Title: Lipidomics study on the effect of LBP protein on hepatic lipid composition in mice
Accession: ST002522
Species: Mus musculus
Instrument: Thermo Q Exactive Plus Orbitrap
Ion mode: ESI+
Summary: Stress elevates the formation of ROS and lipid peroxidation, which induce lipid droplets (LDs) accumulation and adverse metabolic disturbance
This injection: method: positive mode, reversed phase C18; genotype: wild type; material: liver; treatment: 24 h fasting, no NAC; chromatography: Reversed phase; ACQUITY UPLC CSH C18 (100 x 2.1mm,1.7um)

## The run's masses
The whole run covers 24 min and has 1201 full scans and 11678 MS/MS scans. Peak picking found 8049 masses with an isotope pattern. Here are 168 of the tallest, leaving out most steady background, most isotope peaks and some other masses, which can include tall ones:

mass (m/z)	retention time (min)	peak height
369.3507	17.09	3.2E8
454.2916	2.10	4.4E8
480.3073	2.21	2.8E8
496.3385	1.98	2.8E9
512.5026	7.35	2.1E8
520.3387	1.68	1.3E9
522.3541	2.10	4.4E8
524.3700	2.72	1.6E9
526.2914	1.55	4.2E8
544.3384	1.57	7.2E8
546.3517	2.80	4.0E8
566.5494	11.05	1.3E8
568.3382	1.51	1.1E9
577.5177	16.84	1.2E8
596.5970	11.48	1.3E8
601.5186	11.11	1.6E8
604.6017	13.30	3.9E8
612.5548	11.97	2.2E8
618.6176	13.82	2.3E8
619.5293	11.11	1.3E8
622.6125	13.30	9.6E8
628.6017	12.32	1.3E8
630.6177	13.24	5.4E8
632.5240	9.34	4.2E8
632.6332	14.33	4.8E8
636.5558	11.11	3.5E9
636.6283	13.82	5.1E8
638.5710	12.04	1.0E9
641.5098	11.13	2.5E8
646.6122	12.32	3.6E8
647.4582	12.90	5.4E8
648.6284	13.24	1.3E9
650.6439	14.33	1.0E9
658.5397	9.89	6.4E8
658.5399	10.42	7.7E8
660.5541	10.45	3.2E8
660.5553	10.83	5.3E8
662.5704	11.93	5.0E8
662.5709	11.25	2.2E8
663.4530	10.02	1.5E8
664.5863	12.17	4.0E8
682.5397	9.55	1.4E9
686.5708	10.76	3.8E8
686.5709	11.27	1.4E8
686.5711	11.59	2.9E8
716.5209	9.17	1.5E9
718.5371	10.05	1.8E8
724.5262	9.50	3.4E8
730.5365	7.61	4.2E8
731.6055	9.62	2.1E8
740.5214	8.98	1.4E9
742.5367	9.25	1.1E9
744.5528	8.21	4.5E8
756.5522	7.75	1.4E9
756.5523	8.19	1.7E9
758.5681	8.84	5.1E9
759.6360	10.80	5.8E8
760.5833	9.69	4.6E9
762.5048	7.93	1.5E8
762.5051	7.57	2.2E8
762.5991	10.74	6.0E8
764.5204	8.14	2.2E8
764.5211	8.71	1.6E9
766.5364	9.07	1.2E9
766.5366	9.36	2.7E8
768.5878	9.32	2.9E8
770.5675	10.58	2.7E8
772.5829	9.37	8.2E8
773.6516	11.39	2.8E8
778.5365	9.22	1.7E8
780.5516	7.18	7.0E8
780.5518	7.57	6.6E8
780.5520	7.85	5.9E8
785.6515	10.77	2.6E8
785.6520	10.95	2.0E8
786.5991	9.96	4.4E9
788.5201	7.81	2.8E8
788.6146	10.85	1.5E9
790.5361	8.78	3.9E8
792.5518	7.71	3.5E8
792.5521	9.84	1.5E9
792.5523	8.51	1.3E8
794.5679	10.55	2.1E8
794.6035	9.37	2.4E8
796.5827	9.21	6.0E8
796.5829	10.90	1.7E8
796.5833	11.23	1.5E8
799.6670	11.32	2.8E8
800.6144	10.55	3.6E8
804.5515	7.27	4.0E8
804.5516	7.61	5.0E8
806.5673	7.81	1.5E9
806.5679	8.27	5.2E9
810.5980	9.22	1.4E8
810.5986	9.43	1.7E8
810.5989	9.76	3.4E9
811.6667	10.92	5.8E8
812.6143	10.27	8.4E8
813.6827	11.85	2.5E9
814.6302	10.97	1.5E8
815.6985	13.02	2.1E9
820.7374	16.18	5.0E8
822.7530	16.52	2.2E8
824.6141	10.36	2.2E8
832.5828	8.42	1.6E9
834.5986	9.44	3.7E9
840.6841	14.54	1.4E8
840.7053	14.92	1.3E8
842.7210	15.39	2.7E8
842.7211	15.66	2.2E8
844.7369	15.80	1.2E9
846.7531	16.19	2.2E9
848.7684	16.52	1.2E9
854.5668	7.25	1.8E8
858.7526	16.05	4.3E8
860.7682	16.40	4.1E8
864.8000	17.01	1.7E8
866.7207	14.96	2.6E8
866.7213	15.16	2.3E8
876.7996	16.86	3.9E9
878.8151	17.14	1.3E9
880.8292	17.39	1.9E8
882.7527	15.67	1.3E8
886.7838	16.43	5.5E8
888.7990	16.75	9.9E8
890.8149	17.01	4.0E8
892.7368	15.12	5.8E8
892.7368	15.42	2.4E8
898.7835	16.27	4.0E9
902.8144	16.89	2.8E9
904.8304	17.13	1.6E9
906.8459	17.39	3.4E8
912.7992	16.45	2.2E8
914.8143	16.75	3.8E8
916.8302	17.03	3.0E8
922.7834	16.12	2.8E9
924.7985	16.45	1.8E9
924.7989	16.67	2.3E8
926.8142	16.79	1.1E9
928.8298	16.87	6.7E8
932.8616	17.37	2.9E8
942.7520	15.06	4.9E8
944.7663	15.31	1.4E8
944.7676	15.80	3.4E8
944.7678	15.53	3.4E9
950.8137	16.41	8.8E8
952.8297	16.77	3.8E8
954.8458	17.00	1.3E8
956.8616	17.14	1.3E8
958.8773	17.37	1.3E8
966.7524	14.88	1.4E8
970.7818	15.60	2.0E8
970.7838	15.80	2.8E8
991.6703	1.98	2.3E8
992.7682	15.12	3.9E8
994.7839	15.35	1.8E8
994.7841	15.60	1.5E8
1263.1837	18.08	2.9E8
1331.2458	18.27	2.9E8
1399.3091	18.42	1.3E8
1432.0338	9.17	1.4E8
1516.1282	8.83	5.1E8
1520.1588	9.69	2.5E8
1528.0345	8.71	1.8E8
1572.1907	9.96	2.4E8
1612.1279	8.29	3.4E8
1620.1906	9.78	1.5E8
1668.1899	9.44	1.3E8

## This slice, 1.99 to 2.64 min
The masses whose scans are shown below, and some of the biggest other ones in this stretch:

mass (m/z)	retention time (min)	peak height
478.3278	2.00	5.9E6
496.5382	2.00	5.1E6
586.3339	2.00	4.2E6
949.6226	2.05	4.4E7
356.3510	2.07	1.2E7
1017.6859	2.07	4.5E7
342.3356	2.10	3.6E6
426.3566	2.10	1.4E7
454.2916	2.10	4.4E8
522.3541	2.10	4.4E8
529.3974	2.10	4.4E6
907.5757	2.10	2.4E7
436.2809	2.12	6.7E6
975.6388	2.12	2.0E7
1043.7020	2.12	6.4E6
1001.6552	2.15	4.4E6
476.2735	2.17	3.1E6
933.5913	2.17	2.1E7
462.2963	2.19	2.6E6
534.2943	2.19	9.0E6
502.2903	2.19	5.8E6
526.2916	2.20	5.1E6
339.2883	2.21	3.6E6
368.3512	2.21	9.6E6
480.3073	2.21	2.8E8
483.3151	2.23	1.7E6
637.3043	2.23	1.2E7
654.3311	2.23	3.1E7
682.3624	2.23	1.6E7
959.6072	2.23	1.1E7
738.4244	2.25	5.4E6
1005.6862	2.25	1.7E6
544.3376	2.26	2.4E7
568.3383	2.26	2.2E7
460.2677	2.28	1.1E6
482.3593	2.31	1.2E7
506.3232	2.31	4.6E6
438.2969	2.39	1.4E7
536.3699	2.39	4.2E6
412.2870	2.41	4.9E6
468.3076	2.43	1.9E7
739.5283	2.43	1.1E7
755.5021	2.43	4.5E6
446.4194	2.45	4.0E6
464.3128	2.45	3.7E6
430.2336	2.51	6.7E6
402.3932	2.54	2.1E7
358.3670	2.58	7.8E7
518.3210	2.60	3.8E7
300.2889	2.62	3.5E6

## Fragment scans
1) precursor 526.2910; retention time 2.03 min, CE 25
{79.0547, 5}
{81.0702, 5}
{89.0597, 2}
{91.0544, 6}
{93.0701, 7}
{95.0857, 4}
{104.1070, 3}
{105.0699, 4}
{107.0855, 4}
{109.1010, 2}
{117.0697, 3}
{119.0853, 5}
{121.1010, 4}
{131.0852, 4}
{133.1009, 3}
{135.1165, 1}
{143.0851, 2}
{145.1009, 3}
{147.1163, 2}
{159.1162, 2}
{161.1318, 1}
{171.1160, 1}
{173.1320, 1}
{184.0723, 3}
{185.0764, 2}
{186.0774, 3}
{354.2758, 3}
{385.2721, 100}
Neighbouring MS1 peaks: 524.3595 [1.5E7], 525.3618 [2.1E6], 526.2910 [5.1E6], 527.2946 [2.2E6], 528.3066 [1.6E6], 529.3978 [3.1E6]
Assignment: Level 3: LPE 22:6 | C27H44NO7P | [M+H]+. The chain is known only by its carbons and double bonds.
Annotated peaks:
- 79.0547 C6H7+
- 81.0702 C6H9+
- 91.0544 C7H7+
- 93.0701 C7H9+
- 95.0857 C7H11+
- 107.0855 C8H11+
- 119.0853 C9H11+
- 131.0852 C10H11+

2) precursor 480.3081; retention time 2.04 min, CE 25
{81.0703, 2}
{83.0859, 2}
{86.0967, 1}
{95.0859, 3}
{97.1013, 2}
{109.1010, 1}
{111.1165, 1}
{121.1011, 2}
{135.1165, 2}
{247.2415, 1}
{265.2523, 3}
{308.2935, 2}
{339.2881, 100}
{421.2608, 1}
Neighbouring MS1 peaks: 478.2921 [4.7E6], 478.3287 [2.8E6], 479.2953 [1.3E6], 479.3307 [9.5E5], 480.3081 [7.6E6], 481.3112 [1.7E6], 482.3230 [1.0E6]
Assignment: Lipid: LPE 18:1 (C23H46NO7P, [M+H]+).

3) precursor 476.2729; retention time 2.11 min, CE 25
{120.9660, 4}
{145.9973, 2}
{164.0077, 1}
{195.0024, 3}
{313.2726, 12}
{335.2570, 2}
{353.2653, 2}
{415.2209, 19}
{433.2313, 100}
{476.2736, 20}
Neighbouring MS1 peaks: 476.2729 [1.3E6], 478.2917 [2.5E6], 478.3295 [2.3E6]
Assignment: [M+Na]+ of LPE 16:0, C21H44NO7P; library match, given at the level the spectrum supports.
Annotated peaks:
- 145.9973 C2H6NNaO3P+
- 164.0077 C2H8NNaO4P+
- 195.0024 C3H9NaO6P+
- 353.2653 C19H38NaO4+
- 415.2209 C19H37NaO6P+ (C2H7NO lost)
- 433.2313 C19H39NaO7P+ (C2H5N lost)
- 476.2736 C21H44NNaO7P+ (precursor)

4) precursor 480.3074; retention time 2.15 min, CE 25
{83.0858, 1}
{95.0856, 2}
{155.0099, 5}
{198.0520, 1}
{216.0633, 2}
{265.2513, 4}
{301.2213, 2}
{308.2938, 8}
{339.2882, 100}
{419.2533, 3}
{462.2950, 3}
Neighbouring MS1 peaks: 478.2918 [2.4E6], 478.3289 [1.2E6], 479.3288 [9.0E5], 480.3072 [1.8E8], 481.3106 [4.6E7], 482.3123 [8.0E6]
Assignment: Fragments are those of a lysophosphatidylethanolamine. Mass fits LPE 18:1, C23H46NO7P, as [M+H]+.
Annotated peaks:
- 155.0099 C3H8O5P+

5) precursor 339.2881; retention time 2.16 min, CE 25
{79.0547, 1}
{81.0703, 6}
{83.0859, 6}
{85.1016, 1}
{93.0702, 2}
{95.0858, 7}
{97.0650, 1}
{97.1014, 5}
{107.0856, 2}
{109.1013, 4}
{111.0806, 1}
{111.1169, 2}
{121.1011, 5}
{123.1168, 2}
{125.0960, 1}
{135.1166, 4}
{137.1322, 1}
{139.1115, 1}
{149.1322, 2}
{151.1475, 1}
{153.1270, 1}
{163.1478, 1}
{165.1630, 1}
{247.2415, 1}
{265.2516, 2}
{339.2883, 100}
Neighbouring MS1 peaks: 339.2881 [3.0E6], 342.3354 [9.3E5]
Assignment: The ion is C21H39O3+. Class: Glycerolipids. May be an in-source fragment.
Annotated peaks:
- 79.0547 C6H7+
- 81.0703 C6H9+
- 83.0859 C6H11+
- 85.1016 C6H13+
- 93.0702 C7H9+
- 95.0858 C7H11+
- 97.0650 C6H9O+
- 97.1014 C7H13+
- 107.0856 C8H11+
- 109.1013 C8H13+
- 111.0806 C7H11O+
- 111.1169 C8H15+
- 121.1011 C9H13+
- 123.1168 C9H15+
- 125.0960 C8H13O+
- 135.1166 C10H15+
- 137.1322 C10H17+
- 139.1115 C9H15O+
- 149.1322 C11H17+
- 151.1475 C11H19+
- 153.1270 C10H17O+
- 163.1478 C12H19+
- 247.2415 C18H31+ (C3H8O3 lost)
- 339.2883 C21H39O3+ (precursor)

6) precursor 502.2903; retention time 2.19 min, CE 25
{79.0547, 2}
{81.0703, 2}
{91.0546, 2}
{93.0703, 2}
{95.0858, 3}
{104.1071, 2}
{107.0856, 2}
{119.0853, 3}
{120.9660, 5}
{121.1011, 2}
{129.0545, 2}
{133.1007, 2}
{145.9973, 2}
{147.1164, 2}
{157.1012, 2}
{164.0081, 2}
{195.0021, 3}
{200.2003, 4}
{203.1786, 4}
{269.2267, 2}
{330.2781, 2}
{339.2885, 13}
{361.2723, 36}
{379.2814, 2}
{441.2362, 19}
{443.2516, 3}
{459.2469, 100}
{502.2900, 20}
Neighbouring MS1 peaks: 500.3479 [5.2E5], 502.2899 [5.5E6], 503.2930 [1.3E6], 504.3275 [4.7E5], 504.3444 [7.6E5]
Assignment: Ion formula probably C23H46NNaO7P+. Class: Glycerophospholipids.
Annotated peaks:
- 200.2003 C12H26NO+
- 361.2723 C21H38NaO3+
- 459.2469 C21H41NaO7P+ (C2H5N lost)
- 502.2900 C23H46NNaO7P+ (precursor)

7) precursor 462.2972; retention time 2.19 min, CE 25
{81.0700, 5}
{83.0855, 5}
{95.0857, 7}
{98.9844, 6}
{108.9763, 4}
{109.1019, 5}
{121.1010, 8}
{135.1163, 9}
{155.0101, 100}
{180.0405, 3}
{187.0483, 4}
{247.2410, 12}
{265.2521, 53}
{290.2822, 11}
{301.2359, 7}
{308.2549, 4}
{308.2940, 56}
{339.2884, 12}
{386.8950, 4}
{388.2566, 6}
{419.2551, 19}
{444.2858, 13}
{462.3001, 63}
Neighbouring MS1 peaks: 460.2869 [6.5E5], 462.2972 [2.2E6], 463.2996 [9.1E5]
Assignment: Elutes with scan 2, and the two masses fit one molecule, C23H46NO7P, as [M+H]+ there and [M+H-H2O]+ here. From this scan alone: Likely the lipid LPE O-18:3 (C23H44NO6P, [M+H]+). This scan alone may not settle the call.
Annotated peaks:
- 81.0700 C6H9+
- 83.0855 C6H11+
- 95.0857 C7H11+
- 98.9844 H4O4P+
- 109.1019 C8H13+
- 121.1010 C9H13+
- 135.1163 C10H15+
- 155.0101 C3H8O5P+
- 265.2521 C18H33O+
- 308.2940 C20H38NO+
- 419.2551 C21H40O6P+ (C2H5N lost)
- 462.3001 C23H45NO6P+ (precursor)

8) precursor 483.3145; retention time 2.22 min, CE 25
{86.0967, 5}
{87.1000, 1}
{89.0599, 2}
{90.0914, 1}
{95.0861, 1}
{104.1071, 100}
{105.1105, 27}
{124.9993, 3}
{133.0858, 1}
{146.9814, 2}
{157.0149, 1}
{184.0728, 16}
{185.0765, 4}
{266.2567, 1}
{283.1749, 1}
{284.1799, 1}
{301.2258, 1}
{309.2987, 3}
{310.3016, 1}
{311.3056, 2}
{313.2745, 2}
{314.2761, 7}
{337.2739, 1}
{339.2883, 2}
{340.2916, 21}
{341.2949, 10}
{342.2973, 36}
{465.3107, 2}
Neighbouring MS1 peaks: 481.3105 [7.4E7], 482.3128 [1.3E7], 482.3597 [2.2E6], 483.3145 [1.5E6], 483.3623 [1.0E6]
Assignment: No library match. No confident formula. Precursor loses C2H8NO4P to 342.2973. Fragments with one fitting formula: 104.1071 C5H14NO+, 86.0967 C5H12N+. Commonly read as 104.1071 (choline), though other structures fit.

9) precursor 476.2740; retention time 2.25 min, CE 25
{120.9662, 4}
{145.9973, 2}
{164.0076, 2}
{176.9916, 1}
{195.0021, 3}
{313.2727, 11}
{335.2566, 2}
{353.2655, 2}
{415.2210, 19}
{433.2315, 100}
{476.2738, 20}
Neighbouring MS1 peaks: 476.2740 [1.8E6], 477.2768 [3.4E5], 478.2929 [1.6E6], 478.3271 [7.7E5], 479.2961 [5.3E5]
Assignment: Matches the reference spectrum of LPE 16:0: C21H44NO7P, ion [M+Na]+. Branching and the place of the chain on the backbone are not determined. Compound class: lysophosphatidylethanolamine.
Annotated peaks:
- 145.9973 C2H6NNaO3P+
- 164.0076 C2H8NNaO4P+
- 353.2655 C19H38NaO4+
- 415.2210 C19H37NaO6P+ (C2H7NO lost)
- 433.2315 C19H39NaO7P+ (C2H5N lost)
- 476.2738 C21H44NNaO7P+ (precursor)

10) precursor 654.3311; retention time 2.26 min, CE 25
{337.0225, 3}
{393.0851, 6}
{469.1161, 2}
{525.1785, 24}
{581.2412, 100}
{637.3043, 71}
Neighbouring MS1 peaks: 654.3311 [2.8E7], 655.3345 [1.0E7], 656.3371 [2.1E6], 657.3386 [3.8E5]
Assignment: Tentatively CC(C)(C)c1ccc(OP2(=O)OCC3(CO2)COP(=O)(Oc2ccc(C(C)(C)C)cc2C(C)(C)C)OC3)c(C(C)(C)C)c1 (C33H50O8P2, [M+NH4]+).
Annotated peaks:
- 393.0851 C15H23O8P2+
- 581.2412 C29H43O8P2+ (C4H11N lost)
- 637.3043 C33H51O8P2+ (NH3 lost)
Structure candidates for C33H50O8P2 [M+NH4]+, most likely first:
- CC(C)(C)c1ccc(OP2(=O)OCC3(CO2)COP(=O)(Oc2ccc(C(C)(C)C)cc2C(C)(C)C)OC3)c(C(C)(C)C)c1, p=63%
- something else, p=37%

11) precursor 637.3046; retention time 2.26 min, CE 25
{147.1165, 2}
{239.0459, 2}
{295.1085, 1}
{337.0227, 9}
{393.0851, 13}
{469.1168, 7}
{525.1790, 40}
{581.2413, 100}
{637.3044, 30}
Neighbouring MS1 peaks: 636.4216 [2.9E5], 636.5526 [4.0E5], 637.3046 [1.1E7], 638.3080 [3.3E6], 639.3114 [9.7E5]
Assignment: Appears at about the same time as scan 10, and together they fit one molecule, C33H50O8P2, as [M+NH4]+ there and [M+H]+ here. So this ion is probably C33H51O8P2+.
Annotated peaks:
- 337.0227 C11H15O8P2+
- 469.1168 C21H27O8P2+
- 525.1790 C25H35O8P2+
- 581.2413 C29H43O8P2+ (C4H8 lost)
- 637.3044 C33H51O8P2+ (precursor)

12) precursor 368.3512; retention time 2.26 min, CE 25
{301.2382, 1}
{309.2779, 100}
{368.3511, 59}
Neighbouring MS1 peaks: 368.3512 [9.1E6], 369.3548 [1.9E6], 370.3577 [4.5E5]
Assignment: The ion is C23H46NO2+. Class: Organonitrogen compounds.
Annotated peaks:
- 309.2779 C20H37O2+ (C3H9N lost)
- 368.3511 C23H46NO2+ (precursor)

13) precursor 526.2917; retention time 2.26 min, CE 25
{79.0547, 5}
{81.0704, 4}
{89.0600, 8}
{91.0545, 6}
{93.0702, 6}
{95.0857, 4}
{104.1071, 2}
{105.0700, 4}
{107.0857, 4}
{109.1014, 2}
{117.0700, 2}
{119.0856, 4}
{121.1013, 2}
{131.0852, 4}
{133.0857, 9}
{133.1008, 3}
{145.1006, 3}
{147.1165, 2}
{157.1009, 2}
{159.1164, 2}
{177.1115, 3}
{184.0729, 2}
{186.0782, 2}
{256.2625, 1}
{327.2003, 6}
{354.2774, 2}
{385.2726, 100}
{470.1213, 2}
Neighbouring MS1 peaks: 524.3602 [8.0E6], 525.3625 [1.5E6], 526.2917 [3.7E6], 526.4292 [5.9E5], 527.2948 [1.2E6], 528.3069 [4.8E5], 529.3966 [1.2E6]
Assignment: Fragments are those of a lysophosphatidylethanolamine. Mass fits LPE 22:6, C27H44NO7P, as [M+H]+.
Annotated peaks:
- 79.0547 C6H7+
- 81.0704 C6H9+
- 91.0545 C7H7+
- 93.0702 C7H9+
- 107.0857 C8H11+
- 119.0856 C9H11+

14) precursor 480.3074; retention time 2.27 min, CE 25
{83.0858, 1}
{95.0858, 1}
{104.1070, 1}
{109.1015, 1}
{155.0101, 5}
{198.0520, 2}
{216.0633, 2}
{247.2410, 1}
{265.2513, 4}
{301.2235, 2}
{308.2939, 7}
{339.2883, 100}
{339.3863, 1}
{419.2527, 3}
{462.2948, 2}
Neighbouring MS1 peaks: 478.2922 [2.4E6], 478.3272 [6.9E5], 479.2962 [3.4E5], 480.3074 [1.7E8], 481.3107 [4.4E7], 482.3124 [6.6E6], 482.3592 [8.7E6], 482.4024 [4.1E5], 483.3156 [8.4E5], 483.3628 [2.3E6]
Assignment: [M+H]+ of LPE 18:1, C23H46NO7P (rule-based lipid annotation).
Annotated peaks:
- 155.0101 C3H8O5P+
- 308.2939 C20H38NO+

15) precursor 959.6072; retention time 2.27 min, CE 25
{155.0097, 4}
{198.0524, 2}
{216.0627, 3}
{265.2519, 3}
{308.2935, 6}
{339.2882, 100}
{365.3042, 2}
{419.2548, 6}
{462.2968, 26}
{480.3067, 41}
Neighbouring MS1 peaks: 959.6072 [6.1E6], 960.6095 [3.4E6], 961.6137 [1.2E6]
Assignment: This mass peaks at the same time as that of scan 2, and together they fit one molecule, C23H46NO7P, as [M+H]+ there and [2M+H]+ here. The ion is then C46H93N2O14P2+.

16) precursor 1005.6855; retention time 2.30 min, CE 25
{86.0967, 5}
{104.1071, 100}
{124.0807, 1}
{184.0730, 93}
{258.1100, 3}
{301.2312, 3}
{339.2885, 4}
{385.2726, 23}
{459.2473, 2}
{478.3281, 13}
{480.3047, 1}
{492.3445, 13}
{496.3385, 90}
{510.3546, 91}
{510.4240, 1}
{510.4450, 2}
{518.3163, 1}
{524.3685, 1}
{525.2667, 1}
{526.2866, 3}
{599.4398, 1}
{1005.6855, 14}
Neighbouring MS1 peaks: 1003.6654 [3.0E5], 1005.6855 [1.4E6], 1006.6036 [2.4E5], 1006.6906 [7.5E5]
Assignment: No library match. No confident formula. Fragments with one fitting formula: 104.1071 C5H14NO+, 86.0967 C5H12N+. Commonly read as 104.1071 (choline), though other structures fit.

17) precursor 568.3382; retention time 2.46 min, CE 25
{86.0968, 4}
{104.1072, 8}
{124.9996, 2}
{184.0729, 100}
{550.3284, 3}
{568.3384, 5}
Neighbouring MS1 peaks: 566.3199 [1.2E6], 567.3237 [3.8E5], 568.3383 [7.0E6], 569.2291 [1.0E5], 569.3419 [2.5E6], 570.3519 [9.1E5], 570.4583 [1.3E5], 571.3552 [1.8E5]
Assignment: LPC 22:6, C30H50NO7P, [M+H]+; lysophosphatidylcholine by its class-specific fragments.
Annotated peaks:
- 86.0968 C5H12N+
- 104.1072 C5H14NO+
- 184.0729 C5H15NO4P+
- 568.3384 C30H51NO7P+ (precursor)

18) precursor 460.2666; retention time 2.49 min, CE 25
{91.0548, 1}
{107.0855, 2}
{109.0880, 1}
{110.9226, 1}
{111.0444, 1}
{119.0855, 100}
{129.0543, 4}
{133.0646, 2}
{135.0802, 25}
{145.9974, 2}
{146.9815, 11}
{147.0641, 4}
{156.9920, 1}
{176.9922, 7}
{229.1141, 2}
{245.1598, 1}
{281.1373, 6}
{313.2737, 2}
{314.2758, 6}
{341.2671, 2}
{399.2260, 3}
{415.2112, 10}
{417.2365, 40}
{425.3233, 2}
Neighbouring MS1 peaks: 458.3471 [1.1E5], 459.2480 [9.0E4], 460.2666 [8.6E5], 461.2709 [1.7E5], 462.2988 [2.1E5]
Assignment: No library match. No confident formula. Precursor loses C2H7N to 415.2112. Fragments with one fitting formula: 119.0855 C9H11+.

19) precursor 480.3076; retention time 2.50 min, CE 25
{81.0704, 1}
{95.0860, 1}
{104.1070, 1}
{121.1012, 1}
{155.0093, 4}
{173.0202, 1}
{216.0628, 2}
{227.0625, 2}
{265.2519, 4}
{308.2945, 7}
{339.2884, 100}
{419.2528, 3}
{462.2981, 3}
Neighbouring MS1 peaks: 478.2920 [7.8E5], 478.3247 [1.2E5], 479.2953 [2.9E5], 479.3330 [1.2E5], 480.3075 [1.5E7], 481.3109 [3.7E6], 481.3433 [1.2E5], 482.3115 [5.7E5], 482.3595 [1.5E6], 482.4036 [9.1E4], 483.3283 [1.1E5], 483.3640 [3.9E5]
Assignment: lysophosphatidylethanolamine; LPE 18:1; C23H46NO7P; [M+H]+.
Annotated peaks:
- 265.2519 C18H33O+
- 308.2945 C20H38NO+

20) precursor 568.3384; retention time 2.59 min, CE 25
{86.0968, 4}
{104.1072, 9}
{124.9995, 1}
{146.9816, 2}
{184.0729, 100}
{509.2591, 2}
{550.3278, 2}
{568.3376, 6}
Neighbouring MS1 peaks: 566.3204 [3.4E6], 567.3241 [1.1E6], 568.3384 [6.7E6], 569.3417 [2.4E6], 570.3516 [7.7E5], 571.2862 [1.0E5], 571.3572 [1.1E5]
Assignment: Lipid: LPC 22:6 (C30H50NO7P, [M+H]+).
Annotated peaks:
- 86.0968 C5H12N+
- 104.1072 C5H14NO+
- 184.0729 C5H15NO4P+
- 568.3376 C30H51NO7P+ (precursor)

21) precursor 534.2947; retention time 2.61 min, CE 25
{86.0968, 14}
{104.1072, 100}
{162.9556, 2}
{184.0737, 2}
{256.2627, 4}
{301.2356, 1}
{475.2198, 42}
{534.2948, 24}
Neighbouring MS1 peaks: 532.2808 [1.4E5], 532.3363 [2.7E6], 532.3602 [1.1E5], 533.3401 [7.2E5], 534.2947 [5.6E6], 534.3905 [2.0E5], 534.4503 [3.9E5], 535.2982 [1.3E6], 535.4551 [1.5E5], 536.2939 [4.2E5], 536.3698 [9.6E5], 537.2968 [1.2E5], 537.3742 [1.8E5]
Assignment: Likely the lipid LPC 16:0 (C24H50NO7P, [M+K]+).
Annotated peaks:
- 86.0968 C5H12N+
- 104.1072 C5H14NO+
- 534.2948 C24H50KNO7P+ (precursor)

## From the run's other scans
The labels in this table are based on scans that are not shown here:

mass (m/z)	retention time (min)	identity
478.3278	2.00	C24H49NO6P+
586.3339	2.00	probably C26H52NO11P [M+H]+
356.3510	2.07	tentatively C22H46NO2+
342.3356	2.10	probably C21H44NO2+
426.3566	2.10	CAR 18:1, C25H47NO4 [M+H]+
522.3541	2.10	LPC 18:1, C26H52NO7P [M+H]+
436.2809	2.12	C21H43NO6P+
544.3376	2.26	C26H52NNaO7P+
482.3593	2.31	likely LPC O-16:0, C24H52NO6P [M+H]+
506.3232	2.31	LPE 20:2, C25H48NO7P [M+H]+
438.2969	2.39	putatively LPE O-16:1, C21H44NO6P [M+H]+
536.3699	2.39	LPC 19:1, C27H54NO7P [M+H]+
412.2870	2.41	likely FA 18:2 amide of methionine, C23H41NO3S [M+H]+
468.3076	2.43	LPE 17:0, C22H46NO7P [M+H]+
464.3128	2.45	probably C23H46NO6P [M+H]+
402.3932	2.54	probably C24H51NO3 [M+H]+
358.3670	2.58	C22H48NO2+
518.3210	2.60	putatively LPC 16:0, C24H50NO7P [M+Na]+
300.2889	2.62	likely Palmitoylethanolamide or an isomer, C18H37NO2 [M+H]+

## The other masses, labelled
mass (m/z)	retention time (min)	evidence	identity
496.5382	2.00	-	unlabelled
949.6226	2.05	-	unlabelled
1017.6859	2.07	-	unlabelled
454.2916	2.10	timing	probably [M+H]+ of the molecule that gives 476.2735 (putatively LPE 16:0)
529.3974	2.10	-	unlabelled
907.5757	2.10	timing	probably [2M+H]+ of the molecule that gives 476.2735 (putatively LPE 16:0)
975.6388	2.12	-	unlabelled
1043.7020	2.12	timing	probably [2M+H]+ of the molecule that gives 522.3541 (LPC 18:1)
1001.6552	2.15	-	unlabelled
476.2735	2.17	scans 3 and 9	putatively LPE 16:0, C21H44NO7P [M+Na]+
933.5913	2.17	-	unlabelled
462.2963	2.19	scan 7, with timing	likely LPE O-18:3, C23H44NO6P [M+H]+, though it may just be [M+H-H2O]+ of the molecule that gives 480.3073 (LPE 18:1)
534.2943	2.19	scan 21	likely LPC 16:0, C24H50NO7P [M+K]+
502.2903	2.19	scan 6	tentatively C23H46NNaO7P+
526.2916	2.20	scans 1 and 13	LPE 22:6, C27H44NO7P [M+H]+
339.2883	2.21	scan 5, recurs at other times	C21H39O3+ (perhaps background, or a peak's tail)
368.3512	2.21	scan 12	C23H46NO2+
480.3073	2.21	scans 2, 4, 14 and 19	LPE 18:1, C23H46NO7P [M+H]+
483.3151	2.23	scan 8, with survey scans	probably an isotope peak of 480.3073
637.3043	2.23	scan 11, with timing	probably [M+H]+ of the molecule that gives 654.3311 (C33H50O8P2), usually a lab contaminant
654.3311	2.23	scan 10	tentatively CC(C)(C)c1ccc(OP2(=O)OCC3(CO2)COP(=O)(Oc2ccc(C(C)(C)C)cc2C(C)(C)C)OC3)c(C(C)(C)C)c1, C33H50O8P2 [M+NH4]+, usually a lab contaminant
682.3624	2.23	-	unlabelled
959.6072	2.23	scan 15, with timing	probably [2M+H]+ of the molecule that gives 480.3073 (LPE 18:1)
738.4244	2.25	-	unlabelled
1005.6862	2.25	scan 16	unlabelled
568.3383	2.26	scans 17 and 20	LPC 22:6, C30H50NO7P [M+H]+
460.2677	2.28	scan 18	unlabelled
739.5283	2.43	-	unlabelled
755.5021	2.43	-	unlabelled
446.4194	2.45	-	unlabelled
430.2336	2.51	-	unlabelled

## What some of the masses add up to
- At 2.10 min, 2 masses probably come from one molecule, LPC 18:1 (C26H52NO7P): 522.3541 [M+H]+ and 1043.7020 [2M+H]+.
- At 2.17 min, 3 masses probably come from one molecule, putatively LPE 16:0 (C21H44NO7P): 476.2735 [M+Na]+, 454.2916 [M+H]+ and 907.5757 [2M+H]+.
- At 2.21 min, 2 masses probably come from one molecule, LPE 18:1 (C23H46NO7P): 480.3073 [M+H]+ and 959.6072 [2M+H]+.
- At 2.23 min, 2 masses probably come from one molecule, tentatively CC(C)(C)c1ccc(OP2(=O)OCC3(CO2)COP(=O)(Oc2ccc(C(C)(C)C)cc2C(C)(C)C)OC3)c(C(C)(C)C)c1 (C33H50O8P2), usually a lab contaminant: 654.3311 [M+NH4]+ and 637.3043 [M+H]+.